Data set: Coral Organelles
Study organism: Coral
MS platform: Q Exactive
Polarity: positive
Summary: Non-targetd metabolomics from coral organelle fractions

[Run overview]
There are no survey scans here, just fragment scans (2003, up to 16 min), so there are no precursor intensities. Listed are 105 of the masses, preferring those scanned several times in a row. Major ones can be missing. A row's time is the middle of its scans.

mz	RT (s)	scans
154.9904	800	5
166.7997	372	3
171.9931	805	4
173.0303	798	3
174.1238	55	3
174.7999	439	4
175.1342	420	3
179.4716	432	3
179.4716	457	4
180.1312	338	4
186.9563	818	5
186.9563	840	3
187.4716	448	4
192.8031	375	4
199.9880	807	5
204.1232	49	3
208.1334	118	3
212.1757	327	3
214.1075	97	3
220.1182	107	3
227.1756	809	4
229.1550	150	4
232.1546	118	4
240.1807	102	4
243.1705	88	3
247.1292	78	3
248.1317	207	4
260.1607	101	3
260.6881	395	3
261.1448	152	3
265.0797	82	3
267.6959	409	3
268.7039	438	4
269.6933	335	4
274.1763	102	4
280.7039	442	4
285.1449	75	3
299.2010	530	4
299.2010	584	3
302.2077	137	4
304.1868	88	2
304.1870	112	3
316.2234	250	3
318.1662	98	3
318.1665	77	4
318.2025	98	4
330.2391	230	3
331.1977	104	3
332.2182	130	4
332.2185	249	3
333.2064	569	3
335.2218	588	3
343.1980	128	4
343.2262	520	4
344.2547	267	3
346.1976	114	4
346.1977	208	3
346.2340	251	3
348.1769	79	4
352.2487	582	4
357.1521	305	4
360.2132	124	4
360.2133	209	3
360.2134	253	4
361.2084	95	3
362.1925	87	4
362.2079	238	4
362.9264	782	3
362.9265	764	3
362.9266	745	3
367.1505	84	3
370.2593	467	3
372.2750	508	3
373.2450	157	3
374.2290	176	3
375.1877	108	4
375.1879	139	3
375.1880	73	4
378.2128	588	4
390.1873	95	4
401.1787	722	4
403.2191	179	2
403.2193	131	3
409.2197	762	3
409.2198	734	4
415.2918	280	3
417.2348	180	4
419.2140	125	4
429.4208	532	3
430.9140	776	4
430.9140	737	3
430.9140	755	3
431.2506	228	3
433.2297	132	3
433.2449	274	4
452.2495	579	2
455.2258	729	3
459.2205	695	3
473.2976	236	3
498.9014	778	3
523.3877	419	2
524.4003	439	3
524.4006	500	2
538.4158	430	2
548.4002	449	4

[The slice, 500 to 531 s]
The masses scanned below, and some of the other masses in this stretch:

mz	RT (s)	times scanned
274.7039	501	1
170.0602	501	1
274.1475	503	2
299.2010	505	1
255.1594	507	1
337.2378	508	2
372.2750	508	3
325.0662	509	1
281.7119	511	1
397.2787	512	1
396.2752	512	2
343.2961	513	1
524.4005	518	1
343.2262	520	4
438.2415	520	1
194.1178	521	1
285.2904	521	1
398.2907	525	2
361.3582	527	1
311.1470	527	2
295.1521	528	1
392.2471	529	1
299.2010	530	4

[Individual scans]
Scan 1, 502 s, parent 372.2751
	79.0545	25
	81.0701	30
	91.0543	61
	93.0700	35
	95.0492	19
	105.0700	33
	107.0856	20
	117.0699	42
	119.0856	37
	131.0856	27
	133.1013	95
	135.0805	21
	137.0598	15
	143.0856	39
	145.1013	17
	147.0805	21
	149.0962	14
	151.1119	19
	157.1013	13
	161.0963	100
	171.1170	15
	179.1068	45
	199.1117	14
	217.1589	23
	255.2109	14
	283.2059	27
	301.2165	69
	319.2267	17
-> Ion C20H38NO5+, likely [M+NH4]+ of C20H34O5; structure open. Class: Fatty Acyls.
Structure candidates for C20H34O5 [M+NH4]+, most likely first:
- 13,14-dihydro-15-keto-PGF2alpha (LMFA03010027), CCCCCC(=O)CCC1C(O)CC(O)C1CC=CCCCC(=O)O 0.35
- none of these 0.65
Assigned peaks:
- 319.2267 = C20H31O3+ loss of 2 H2O + NH3
- 301.2165 = C20H29O2+
- 283.2059 = C20H27O+
- 255.2109 = C19H27+
- 199.1117 = C14H15O+
- 179.1068 = C11H15O2+
- 171.1170 = C13H15+
- 161.0963 = C11H13O+
- 157.1013 = C12H13+
- 151.1119 = C10H15O+
- 149.0962 = C10H13O+
- 147.0805 = C10H11O+
- 145.1013 = C11H13+
- 143.0856 = C11H11+
- 137.0598 = C8H9O2+
- 135.0805 = C9H11O+
- 133.1013 = C10H13+
- 131.0856 = C10H11+
- 119.0856 = C9H11+
- 117.0699 = C9H9+
- 107.0856 = C8H11+
- 105.0700 = C8H9+
- 95.0492 = C6H7O+
- 93.0700 = C7H9+
- 91.0543 = C7H7+
- 81.0701 = C6H9+
- 79.0545 = C6H7+

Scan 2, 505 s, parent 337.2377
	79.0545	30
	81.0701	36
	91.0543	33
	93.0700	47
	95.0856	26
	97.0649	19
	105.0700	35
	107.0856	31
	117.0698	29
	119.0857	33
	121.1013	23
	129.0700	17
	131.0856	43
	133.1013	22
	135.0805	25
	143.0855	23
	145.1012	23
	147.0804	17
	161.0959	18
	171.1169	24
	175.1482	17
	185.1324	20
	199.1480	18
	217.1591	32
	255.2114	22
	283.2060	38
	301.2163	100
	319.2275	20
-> Appears at about the same time as scan 1, and together they fit one molecule, C20H34O5, as [M+NH4]+ there and [M+H-H2O]+ here. So this ion is probably C20H33O4+.
Assigned peaks:
- 319.2275 = C20H31O3+ loss of H2O
- 301.2163 = C20H29O2+ loss of 2 H2O
- 283.2060 = C20H27O+ loss of 3 H2O
- 255.2114 = C19H27+
- 217.1591 = C15H21O+
- 185.1324 = C14H17+
- 175.1482 = C13H19+
- 171.1169 = C13H15+
- 161.0959 = C11H13O+
- 147.0804 = C10H11O+
- 145.1012 = C11H13+
- 143.0855 = C11H11+
- 135.0805 = C9H11O+
- 133.1013 = C10H13+
- 131.0856 = C10H11+
- 129.0700 = C10H9+
- 121.1013 = C9H13+
- 119.0857 = C9H11+
- 117.0698 = C9H9+
- 107.0856 = C8H11+
- 105.0700 = C8H9+
- 97.0649 = C6H9O+
- 95.0856 = C7H11+
- 93.0700 = C7H9+
- 91.0543 = C7H7+
- 81.0701 = C6H9+
- 79.0545 = C6H7+

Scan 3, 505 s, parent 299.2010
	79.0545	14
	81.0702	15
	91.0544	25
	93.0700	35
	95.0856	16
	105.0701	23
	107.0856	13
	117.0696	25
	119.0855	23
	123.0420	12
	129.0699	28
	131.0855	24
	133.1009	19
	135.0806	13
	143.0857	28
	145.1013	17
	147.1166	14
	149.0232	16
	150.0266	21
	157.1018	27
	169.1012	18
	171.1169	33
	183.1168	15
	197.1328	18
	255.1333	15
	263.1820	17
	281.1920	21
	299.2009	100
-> The ion is C20H27O2+.
Assigned peaks:
- 299.2009 = C20H27O2+ (precursor)
- 197.1328 = C15H17+
- 183.1168 = C14H15+
- 171.1169 = C13H15+
- 169.1012 = C13H13+
- 157.1018 = C12H13+
- 147.1166 = C11H15+
- 145.1013 = C11H13+
- 143.0857 = C11H11+
- 135.0806 = C9H11O+
- 133.1009 = C10H13+
- 131.0855 = C10H11+
- 129.0699 = C10H9+
- 119.0855 = C9H11+
- 117.0696 = C9H9+
- 107.0856 = C8H11+
- 105.0701 = C8H9+
- 95.0856 = C7H11+
- 93.0700 = C7H9+
- 91.0544 = C7H7+
- 81.0702 = C6H9+
- 79.0545 = C6H7+

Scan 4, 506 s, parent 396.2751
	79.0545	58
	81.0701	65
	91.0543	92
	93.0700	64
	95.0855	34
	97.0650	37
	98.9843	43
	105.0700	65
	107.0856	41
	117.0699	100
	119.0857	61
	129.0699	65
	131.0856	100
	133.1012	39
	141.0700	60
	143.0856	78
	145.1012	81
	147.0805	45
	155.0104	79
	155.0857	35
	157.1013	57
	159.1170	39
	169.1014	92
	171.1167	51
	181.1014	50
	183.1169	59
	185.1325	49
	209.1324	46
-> The ion is C22H38NO5+.
Assigned peaks:
- 209.1324 = C16H17+
- 185.1325 = C14H17+
- 183.1169 = C14H15+
- 181.1014 = C14H13+
- 171.1167 = C13H15+
- 169.1014 = C13H13+
- 159.1170 = C12H15+
- 157.1013 = C12H13+
- 155.0857 = C12H11+
- 147.0805 = C10H11O+
- 145.1012 = C11H13+
- 143.0856 = C11H11+
- 141.0700 = C11H9+
- 133.1012 = C10H13+
- 131.0856 = C10H11+
- 129.0699 = C10H9+
- 119.0857 = C9H11+
- 117.0699 = C9H9+
- 107.0856 = C8H11+
- 105.0700 = C8H9+
- 97.0650 = C6H9O+
- 95.0855 = C7H11+
- 93.0700 = C7H9+
- 91.0543 = C7H7+
- 81.0701 = C6H9+
- 79.0545 = C6H7+

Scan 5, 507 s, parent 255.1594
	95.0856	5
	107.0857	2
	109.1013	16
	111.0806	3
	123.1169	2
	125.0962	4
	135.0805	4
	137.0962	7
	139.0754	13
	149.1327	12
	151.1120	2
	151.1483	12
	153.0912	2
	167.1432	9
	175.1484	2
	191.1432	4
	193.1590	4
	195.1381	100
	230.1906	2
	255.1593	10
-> The ion is C14H23O4+.
Assigned peaks:
- 255.1593 = C14H23O4+ (precursor)
- 195.1381 = C12H19O2+ loss of C2H4O2
- 167.1432 = C11H19O+ loss of C3H4O3
- 151.1483 = C11H19+
- 149.1327 = C11H17+
- 139.0754 = C8H11O2+
- 137.0962 = C9H13O+
- 125.0962 = C8H13O+
- 109.1013 = C8H13+
- 95.0856 = C7H11+

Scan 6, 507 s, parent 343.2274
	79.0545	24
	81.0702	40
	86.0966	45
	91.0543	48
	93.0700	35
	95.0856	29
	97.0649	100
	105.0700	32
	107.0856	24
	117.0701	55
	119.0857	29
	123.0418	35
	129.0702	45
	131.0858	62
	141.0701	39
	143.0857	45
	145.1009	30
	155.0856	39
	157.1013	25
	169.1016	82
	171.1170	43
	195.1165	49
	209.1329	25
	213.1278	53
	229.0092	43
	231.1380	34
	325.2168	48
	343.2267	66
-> Losses from the precursor: H2O to 325.2168. Fragments with one fitting formula: 171.1170 C13H15+, 169.1016 C13H13+, 157.1013 C12H13+, 155.0856 C12H11+, 145.1009 C11H13+, 143.0857 C11H11+, 141.0701 C11H9+, 131.0858 C10H11+, 129.0702 C10H9+, 119.0857 C9H11+, 117.0701 C9H9+, 107.0856 C8H11+, 105.0700 C8H9+, 97.0649 C6H9O+, 95.0856 C7H11+, 93.0700 C7H9+, 91.0543 C7H7+, 86.0966 C5H12N+, 81.0702 C6H9+, 79.0545 C6H7+. Commonly read as 91.0543 (benzyl or tropylium), 86.0966 (leucine or isoleucine immonium), though other structures fit.

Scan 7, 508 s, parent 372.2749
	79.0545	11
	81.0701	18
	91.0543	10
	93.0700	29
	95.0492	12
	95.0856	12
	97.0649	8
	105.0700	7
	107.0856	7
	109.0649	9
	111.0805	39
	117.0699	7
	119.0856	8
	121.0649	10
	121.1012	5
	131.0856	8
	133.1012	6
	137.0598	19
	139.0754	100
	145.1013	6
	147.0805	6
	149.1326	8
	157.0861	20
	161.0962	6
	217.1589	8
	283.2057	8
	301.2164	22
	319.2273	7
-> Ion C20H38NO5+, likely [M+NH4]+ of C20H34O5; structure open. Class: Fatty Acyls.
Assigned peaks:
- 319.2273 = C20H31O3+ loss of 2 H2O + NH3
- 301.2164 = C20H29O2+
- 283.2057 = C20H27O+
- 161.0962 = C11H13O+
- 157.0861 = C8H13O3+
- 149.1326 = C11H17+
- 147.0805 = C10H11O+
- 145.1013 = C11H13+
- 139.0754 = C8H11O2+
- 137.0598 = C8H9O2+
- 133.1012 = C10H13+
- 131.0856 = C10H11+
- 121.1012 = C9H13+
- 121.0649 = C8H9O+
- 119.0856 = C9H11+
- 117.0699 = C9H9+
- 111.0805 = C7H11O+
- 109.0649 = C7H9O+
- 107.0856 = C8H11+
- 105.0700 = C8H9+
- 97.0649 = C6H9O+
- 95.0856 = C7H11+
- 95.0492 = C6H7O+
- 93.0700 = C7H9+
- 91.0543 = C7H7+
- 81.0701 = C6H9+
- 79.0545 = C6H7+

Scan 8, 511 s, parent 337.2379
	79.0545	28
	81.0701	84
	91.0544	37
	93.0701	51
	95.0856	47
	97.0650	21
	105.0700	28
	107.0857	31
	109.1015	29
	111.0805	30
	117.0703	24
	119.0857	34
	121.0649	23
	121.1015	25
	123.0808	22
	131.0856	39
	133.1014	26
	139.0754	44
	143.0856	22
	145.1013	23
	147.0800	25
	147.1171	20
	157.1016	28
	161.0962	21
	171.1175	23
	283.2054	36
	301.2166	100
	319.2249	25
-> Elutes with scan 1, and together they fit one molecule, C20H34O5, as [M+NH4]+ there and [M+H-H2O]+ here. So this ion is probably C20H33O4+.
Assigned peaks:
- 301.2166 = C20H29O2+ loss of 2 H2O
- 283.2054 = C20H27O+ loss of 3 H2O
- 171.1175 = C13H15+
- 161.0962 = C11H13O+
- 157.1016 = C12H13+
- 147.1171 = C11H15+
- 145.1013 = C11H13+
- 143.0856 = C11H11+
- 133.1014 = C10H13+
- 131.0856 = C10H11+
- 123.0808 = C8H11O+
- 121.1015 = C9H13+
- 121.0649 = C8H9O+
- 119.0857 = C9H11+
- 117.0703 = C9H9+
- 111.0805 = C7H11O+
- 109.1015 = C8H13+
- 107.0857 = C8H11+
- 105.0700 = C8H9+
- 97.0650 = C6H9O+
- 95.0856 = C7H11+
- 93.0701 = C7H9+
- 91.0544 = C7H7+
- 81.0701 = C6H9+
- 79.0545 = C6H7+

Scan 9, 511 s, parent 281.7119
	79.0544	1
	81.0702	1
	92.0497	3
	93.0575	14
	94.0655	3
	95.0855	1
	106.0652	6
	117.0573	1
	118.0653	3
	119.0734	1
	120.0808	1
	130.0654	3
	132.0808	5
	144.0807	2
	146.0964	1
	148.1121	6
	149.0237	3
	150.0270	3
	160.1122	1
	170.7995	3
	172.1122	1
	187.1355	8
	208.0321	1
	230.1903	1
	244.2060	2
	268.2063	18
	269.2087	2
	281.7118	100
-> Fragments with one fitting formula: 81.0702 C6H9+, 79.0544 C6H7+.

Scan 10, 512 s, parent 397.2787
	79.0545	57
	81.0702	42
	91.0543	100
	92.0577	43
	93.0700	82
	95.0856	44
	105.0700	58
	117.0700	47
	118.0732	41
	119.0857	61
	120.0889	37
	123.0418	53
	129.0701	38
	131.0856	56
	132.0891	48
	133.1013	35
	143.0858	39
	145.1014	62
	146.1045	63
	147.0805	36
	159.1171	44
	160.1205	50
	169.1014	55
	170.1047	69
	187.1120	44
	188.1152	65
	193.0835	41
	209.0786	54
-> Tentative composition C22H38NO5+. The selected precursor is its M+1 isotope peak.

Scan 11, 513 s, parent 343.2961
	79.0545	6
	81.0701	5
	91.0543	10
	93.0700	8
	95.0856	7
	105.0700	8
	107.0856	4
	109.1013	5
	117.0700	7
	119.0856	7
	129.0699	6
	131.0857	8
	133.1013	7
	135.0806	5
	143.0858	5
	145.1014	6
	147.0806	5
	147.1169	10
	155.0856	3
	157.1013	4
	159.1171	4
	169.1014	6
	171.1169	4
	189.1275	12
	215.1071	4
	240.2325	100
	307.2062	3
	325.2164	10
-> Tentative composition C19H39N2O3+. Class: Carboxylic acids and derivatives.
Assigned peaks:
- 240.2325 = C15H30NO+
- 171.1169 = C13H15+
- 169.1014 = C13H13+
- 147.1169 = C11H15+
- 147.0806 = C10H11O+
- 145.1014 = C11H13+
- 143.0858 = C11H11+
- 135.0806 = C9H11O+
- 133.1013 = C10H13+
- 131.0857 = C10H11+
- 129.0699 = C10H9+
- 119.0856 = C9H11+
- 117.0700 = C9H9+
- 109.1013 = C8H13+
- 107.0856 = C8H11+
- 105.0700 = C8H9+
- 95.0856 = C7H11+
- 93.0700 = C7H9+
- 91.0543 = C7H7+
- 81.0701 = C6H9+
- 79.0545 = C6H7+

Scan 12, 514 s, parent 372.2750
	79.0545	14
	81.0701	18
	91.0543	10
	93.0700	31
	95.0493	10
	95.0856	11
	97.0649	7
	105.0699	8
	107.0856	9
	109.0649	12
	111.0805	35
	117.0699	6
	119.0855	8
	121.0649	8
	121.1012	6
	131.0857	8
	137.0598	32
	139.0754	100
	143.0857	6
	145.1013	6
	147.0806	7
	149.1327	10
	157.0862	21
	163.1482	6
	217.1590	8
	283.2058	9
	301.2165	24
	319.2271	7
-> Ion C20H38NO5+, likely [M+NH4]+ of C20H34O5; structure open. Class: Fatty Acyls.
Assigned peaks:
- 319.2271 = C20H31O3+ loss of 2 H2O + NH3
- 301.2165 = C20H29O2+
- 283.2058 = C20H27O+
- 163.1482 = C12H19+
- 157.0862 = C8H13O3+
- 149.1327 = C11H17+
- 147.0806 = C10H11O+
- 145.1013 = C11H13+
- 143.0857 = C11H11+
- 139.0754 = C8H11O2+
- 137.0598 = C8H9O2+
- 131.0857 = C10H11+
- 121.1012 = C9H13+
- 121.0649 = C8H9O+
- 119.0855 = C9H11+
- 117.0699 = C9H9+
- 111.0805 = C7H11O+
- 109.0649 = C7H9O+
- 107.0856 = C8H11+
- 105.0699 = C8H9+
- 97.0649 = C6H9O+
- 95.0856 = C7H11+
- 95.0493 = C6H7O+
- 93.0700 = C7H9+
- 91.0543 = C7H7+
- 81.0701 = C6H9+
- 79.0545 = C6H7+

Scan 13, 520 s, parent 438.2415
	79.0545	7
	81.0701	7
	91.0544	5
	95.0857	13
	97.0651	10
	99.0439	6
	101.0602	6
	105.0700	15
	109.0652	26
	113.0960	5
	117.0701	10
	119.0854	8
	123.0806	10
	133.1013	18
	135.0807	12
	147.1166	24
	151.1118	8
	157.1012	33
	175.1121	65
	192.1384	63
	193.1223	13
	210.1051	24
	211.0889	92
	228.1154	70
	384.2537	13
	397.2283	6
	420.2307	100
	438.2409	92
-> Losses from the precursor: H2O to 420.2307. Fragments with one fitting formula: 157.1012 C12H13+, 151.1118 C10H15O+, 147.1166 C11H15+, 135.0807 C9H11O+, 133.1013 C10H13+, 123.0806 C8H11O+, 119.0854 C9H11+, 117.0701 C9H9+, 113.0960 C7H13O+, 109.0652 C7H9O+, 105.0700 C8H9+, 101.0602 C5H9O2+, 99.0439 C5H7O2+, 97.0651 C6H9O+, 95.0857 C7H11+, 91.0544 C7H7+, 81.0701 C6H9+, 79.0545 C6H7+. Formula candidates: C23H37NO5P+ 0.30.

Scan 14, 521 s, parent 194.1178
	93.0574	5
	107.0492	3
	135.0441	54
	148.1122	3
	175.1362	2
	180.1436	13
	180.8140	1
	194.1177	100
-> The ion is C11H16NO2+.
Assigned peaks:
- 194.1177 = C11H16NO2+ (precursor)
- 148.1122 = C10H14N+ loss of CH2O2
- 135.0441 = C8H7O2+ loss of C3H9N
- 107.0492 = C7H7O+ loss of C4H9NO

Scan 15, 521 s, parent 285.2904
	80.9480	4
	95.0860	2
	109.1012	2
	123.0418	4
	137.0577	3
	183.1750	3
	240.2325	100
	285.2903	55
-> [M+H]+ of C17H36N2O; probably N-[3-(Dimethylamino)propyl]dodecanamide, CCCCCCCCCCCC(=O)NCCCN(C)C or a near isomer. Class: Fatty Acyls.
Assigned peaks:
- 285.2903 = C17H37N2O+ (precursor)
- 240.2325 = C15H30NO+ loss of C2H7N

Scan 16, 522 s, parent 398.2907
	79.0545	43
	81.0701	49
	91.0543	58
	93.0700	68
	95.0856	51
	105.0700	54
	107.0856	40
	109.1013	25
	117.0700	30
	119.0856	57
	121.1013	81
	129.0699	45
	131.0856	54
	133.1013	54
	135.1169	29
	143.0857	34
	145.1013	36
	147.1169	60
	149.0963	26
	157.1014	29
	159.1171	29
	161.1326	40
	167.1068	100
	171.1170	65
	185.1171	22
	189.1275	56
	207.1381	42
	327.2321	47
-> The ion is C22H40NO5+.
Assigned peaks:
- 327.2321 = C22H31O2+
- 207.1381 = C13H19O2+
- 189.1275 = C13H17O+
- 185.1171 = C10H17O3+
- 171.1170 = C13H15+
- 167.1068 = C10H15O2+
- 161.1326 = C12H17+
- 159.1171 = C12H15+
- 157.1014 = C12H13+
- 149.0963 = C10H13O+
- 147.1169 = C11H15+
- 145.1013 = C11H13+
- 143.0857 = C11H11+
- 135.1169 = C10H15+
- 133.1013 = C10H13+
- 131.0856 = C10H11+
- 129.0699 = C10H9+
- 121.1013 = C9H13+
- 119.0856 = C9H11+
- 117.0700 = C9H9+
- 109.1013 = C8H13+
- 107.0856 = C8H11+
- 105.0700 = C8H9+
- 95.0856 = C7H11+
- 93.0700 = C7H9+
- 91.0543 = C7H7+
- 81.0701 = C6H9+
- 79.0545 = C6H7+

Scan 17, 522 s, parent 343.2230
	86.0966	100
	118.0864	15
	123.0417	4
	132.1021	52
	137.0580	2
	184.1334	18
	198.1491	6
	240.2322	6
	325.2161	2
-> Ion C17H31N2O5+, likely [M+H]+ of C17H30N2O5; structure open. Class: Carboxylic acids and derivatives.
Structure candidates for C17H30N2O5 [M+H]+, most likely first:
- CC(C)CC(=O)C(=O)NC(CC(C)C)C(=O)NC(C(=O)O)C(C)C (in silico) 0.07
- CCC(C)C(=O)C(=O)NC(CC(C)C)C(=O)NC(C(=O)O)C(C)C (in silico) 0.03
- none of these 0.90
Assigned peaks:
- 240.2322 = C15H30NO+
- 198.1491 = C11H20NO2+
- 184.1334 = C10H18NO2+
- 132.1021 = C6H14NO2+
- 118.0864 = C5H12NO2+
- 86.0966 = C5H12N+

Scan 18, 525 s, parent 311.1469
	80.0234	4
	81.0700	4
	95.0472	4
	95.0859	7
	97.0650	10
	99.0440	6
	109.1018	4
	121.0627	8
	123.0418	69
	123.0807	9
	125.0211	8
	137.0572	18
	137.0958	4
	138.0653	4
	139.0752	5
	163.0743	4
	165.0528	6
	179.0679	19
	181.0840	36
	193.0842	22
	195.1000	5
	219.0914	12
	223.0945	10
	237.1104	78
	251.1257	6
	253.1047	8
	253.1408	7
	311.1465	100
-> Ion C14H24NaO6+, likely [M+Na]+ of C14H24O6; structure open.
Assigned peaks:
- 311.1465 = C14H24NaO6+ (precursor)
- 253.1408 = C12H22NaO4+ loss of C2H2O2
- 253.1047 = C11H18NaO5+ loss of C3H6O
- 251.1257 = C12H20NaO4+ loss of C2H4O2
- 237.1104 = C11H18NaO4+ loss of C3H6O2
- 223.0945 = C10H16NaO4+ loss of C4H8O2
- 195.1000 = C9H16NaO3+
- 193.0842 = C9H14NaO3+
- 181.0840 = C8H14NaO3+
- 179.0679 = C8H12NaO3+
- 165.0528 = C7H10NaO3+
- 139.0752 = C8H11O2+
- 137.0958 = C9H13O+
- 137.0572 = C6H10NaO2+
- 125.0211 = C4H6NaO3+
- 123.0807 = C8H11O+
- 123.0418 = C5H8NaO2+
- 121.0627 = C6H10NaO+
- 109.1018 = C8H13+
- 99.0440 = C5H7O2+
- 97.0650 = C6H9O+
- 95.0859 = C7H11+
- 95.0472 = C4H8NaO+
- 81.0700 = C6H9+

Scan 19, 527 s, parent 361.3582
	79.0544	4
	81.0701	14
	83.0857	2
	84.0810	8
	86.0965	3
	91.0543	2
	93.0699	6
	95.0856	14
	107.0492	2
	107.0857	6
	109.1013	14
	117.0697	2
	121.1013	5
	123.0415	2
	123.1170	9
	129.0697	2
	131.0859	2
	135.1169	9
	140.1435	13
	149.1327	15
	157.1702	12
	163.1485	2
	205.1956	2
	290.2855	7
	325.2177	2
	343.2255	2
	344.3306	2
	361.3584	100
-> Ion C24H45N2+, likely [M+H]+ of C24H44N2; structure open.
Structure candidates for C24H44N2 [M+H]+, most likely first:
- CC(C)=CCCC(C)=CCCC(C)=CCN(CC=C(C)C)CCCCN (in silico) 0.21
- none of these 0.79
Assigned peaks:
- 361.3584 = C24H45N2+ (precursor)
- 344.3306 = C24H42N+ loss of NH3
- 290.2855 = C20H36N+ loss of C4H9N
- 205.1956 = C15H25+
- 163.1485 = C12H19+
- 157.1702 = C9H21N2+
- 149.1327 = C11H17+
- 140.1435 = C9H18N+
- 135.1169 = C10H15+
- 131.0859 = C10H11+
- 129.0697 = C10H9+
- 123.1170 = C9H15+
- 121.1013 = C9H13+
- 117.0697 = C9H9+
- 109.1013 = C8H13+
- 107.0857 = C8H11+
- 95.0856 = C7H11+
- 93.0699 = C7H9+
- 91.0543 = C7H7+
- 86.0965 = C5H12N+
- 84.0810 = C5H10N+
- 83.0857 = C6H11+
- 81.0701 = C6H9+
- 79.0544 = C6H7+

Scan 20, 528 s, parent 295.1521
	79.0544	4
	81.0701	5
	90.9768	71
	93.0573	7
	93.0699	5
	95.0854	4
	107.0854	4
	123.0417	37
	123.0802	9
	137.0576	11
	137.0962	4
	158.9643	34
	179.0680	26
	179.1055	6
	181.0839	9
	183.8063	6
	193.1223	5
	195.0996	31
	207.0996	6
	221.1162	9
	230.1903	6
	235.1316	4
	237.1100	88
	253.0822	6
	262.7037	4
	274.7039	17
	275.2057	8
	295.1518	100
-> Tentative composition C14H24NaO5+.
Assigned peaks:
- 295.1518 = C14H24NaO5+ (precursor)
- 237.1100 = C11H18NaO4+ loss of C3H6O
- 235.1316 = C12H20NaO3+ loss of C2H4O2
- 207.0996 = C10H16NaO3+ loss of C4H8O2
- 195.0996 = C9H16NaO3+
- 193.1223 = C12H17O2+
- 181.0839 = C8H14NaO3+
- 179.0680 = C8H12NaO3+
- 137.0962 = C9H13O+
- 137.0576 = C6H10NaO2+
- 123.0802 = C8H11O+
- 123.0417 = C5H8NaO2+
- 107.0854 = C8H11+
- 95.0854 = C7H11+
- 93.0699 = C7H9+
- 81.0701 = C6H9+
- 79.0544 = C6H7+

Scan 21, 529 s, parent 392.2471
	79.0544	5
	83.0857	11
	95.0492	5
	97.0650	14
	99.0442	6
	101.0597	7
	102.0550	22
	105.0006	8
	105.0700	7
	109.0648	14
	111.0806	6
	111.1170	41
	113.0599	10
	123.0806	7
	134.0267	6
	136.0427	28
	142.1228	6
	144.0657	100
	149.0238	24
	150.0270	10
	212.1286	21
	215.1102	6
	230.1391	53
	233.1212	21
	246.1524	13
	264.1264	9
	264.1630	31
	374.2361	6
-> Tentative composition C19H38NO5S+.
Assigned peaks:
- 374.2361 = C19H36NO4S+ loss of H2O
- 264.1630 = C12H26NO3S+
- 264.1264 = C11H22NO4S+
- 246.1524 = C12H24NO2S+
- 233.1212 = C11H21O3S+
- 230.1391 = C11H20NO4+
- 215.1102 = C11H19O2S+
- 212.1286 = C11H18NO3+
- 149.0238 = C8H5O3+
- 144.0657 = C6H10NO3+
- 142.1228 = C8H16NO+
- 136.0427 = C4H10NO2S+
- 134.0267 = C4H8NO2S+
- 123.0806 = C8H11O+
- 113.0599 = C6H9O2+
- 111.1170 = C8H15+
- 111.0806 = C7H11O+
- 109.0648 = C7H9O+
- 105.0700 = C8H9+
- 105.0006 = C3H5O2S+
- 102.0550 = C4H8NO2+
- 101.0597 = C5H9O2+
- 99.0442 = C5H7O2+
- 97.0650 = C6H9O+
- 95.0492 = C6H7O+
- 83.0857 = C6H11+
- 79.0544 = C6H7+

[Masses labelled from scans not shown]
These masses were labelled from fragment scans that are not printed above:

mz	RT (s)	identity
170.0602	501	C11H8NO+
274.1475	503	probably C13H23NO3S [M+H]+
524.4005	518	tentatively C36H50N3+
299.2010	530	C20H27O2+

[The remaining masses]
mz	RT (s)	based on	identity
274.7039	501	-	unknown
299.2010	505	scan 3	C20H27O2+
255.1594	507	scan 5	C14H23O4+
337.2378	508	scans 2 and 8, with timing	probably [M+H-H2O]+ of the molecule that gives 372.2750 (C20H34O5)
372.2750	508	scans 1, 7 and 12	probably C20H34O5 [M+NH4]+
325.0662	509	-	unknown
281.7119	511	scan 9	unknown
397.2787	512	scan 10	perhaps an isotope peak of C22H38NO5+
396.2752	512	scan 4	C22H38NO5+
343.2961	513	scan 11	tentatively C19H39N2O3+
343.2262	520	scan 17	probably C17H30N2O5 [M+H]+
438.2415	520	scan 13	unknown
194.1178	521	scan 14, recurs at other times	C11H16NO2+ (perhaps background, or a peak's tail)
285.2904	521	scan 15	likely N-[3-(Dimethylamino)propyl]dodecanamide or an isomer, C17H36N2O [M+H]+, usually a lab contaminant
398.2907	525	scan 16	C22H40NO5+
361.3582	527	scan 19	probably C24H44N2 [M+H]+
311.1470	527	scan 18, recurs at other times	probably C14H24O6 [M+Na]+ (perhaps background, or a peak's tail)
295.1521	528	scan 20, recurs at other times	tentatively C14H24NaO5+ (perhaps background, or a peak's tail)
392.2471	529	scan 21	tentatively C19H38NO5S+

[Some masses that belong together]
- At 508 s, 2 masses probably come from one molecule, C20H34O5: 372.2750 [M+NH4]+ and 337.2378 [M+H-H2O]+.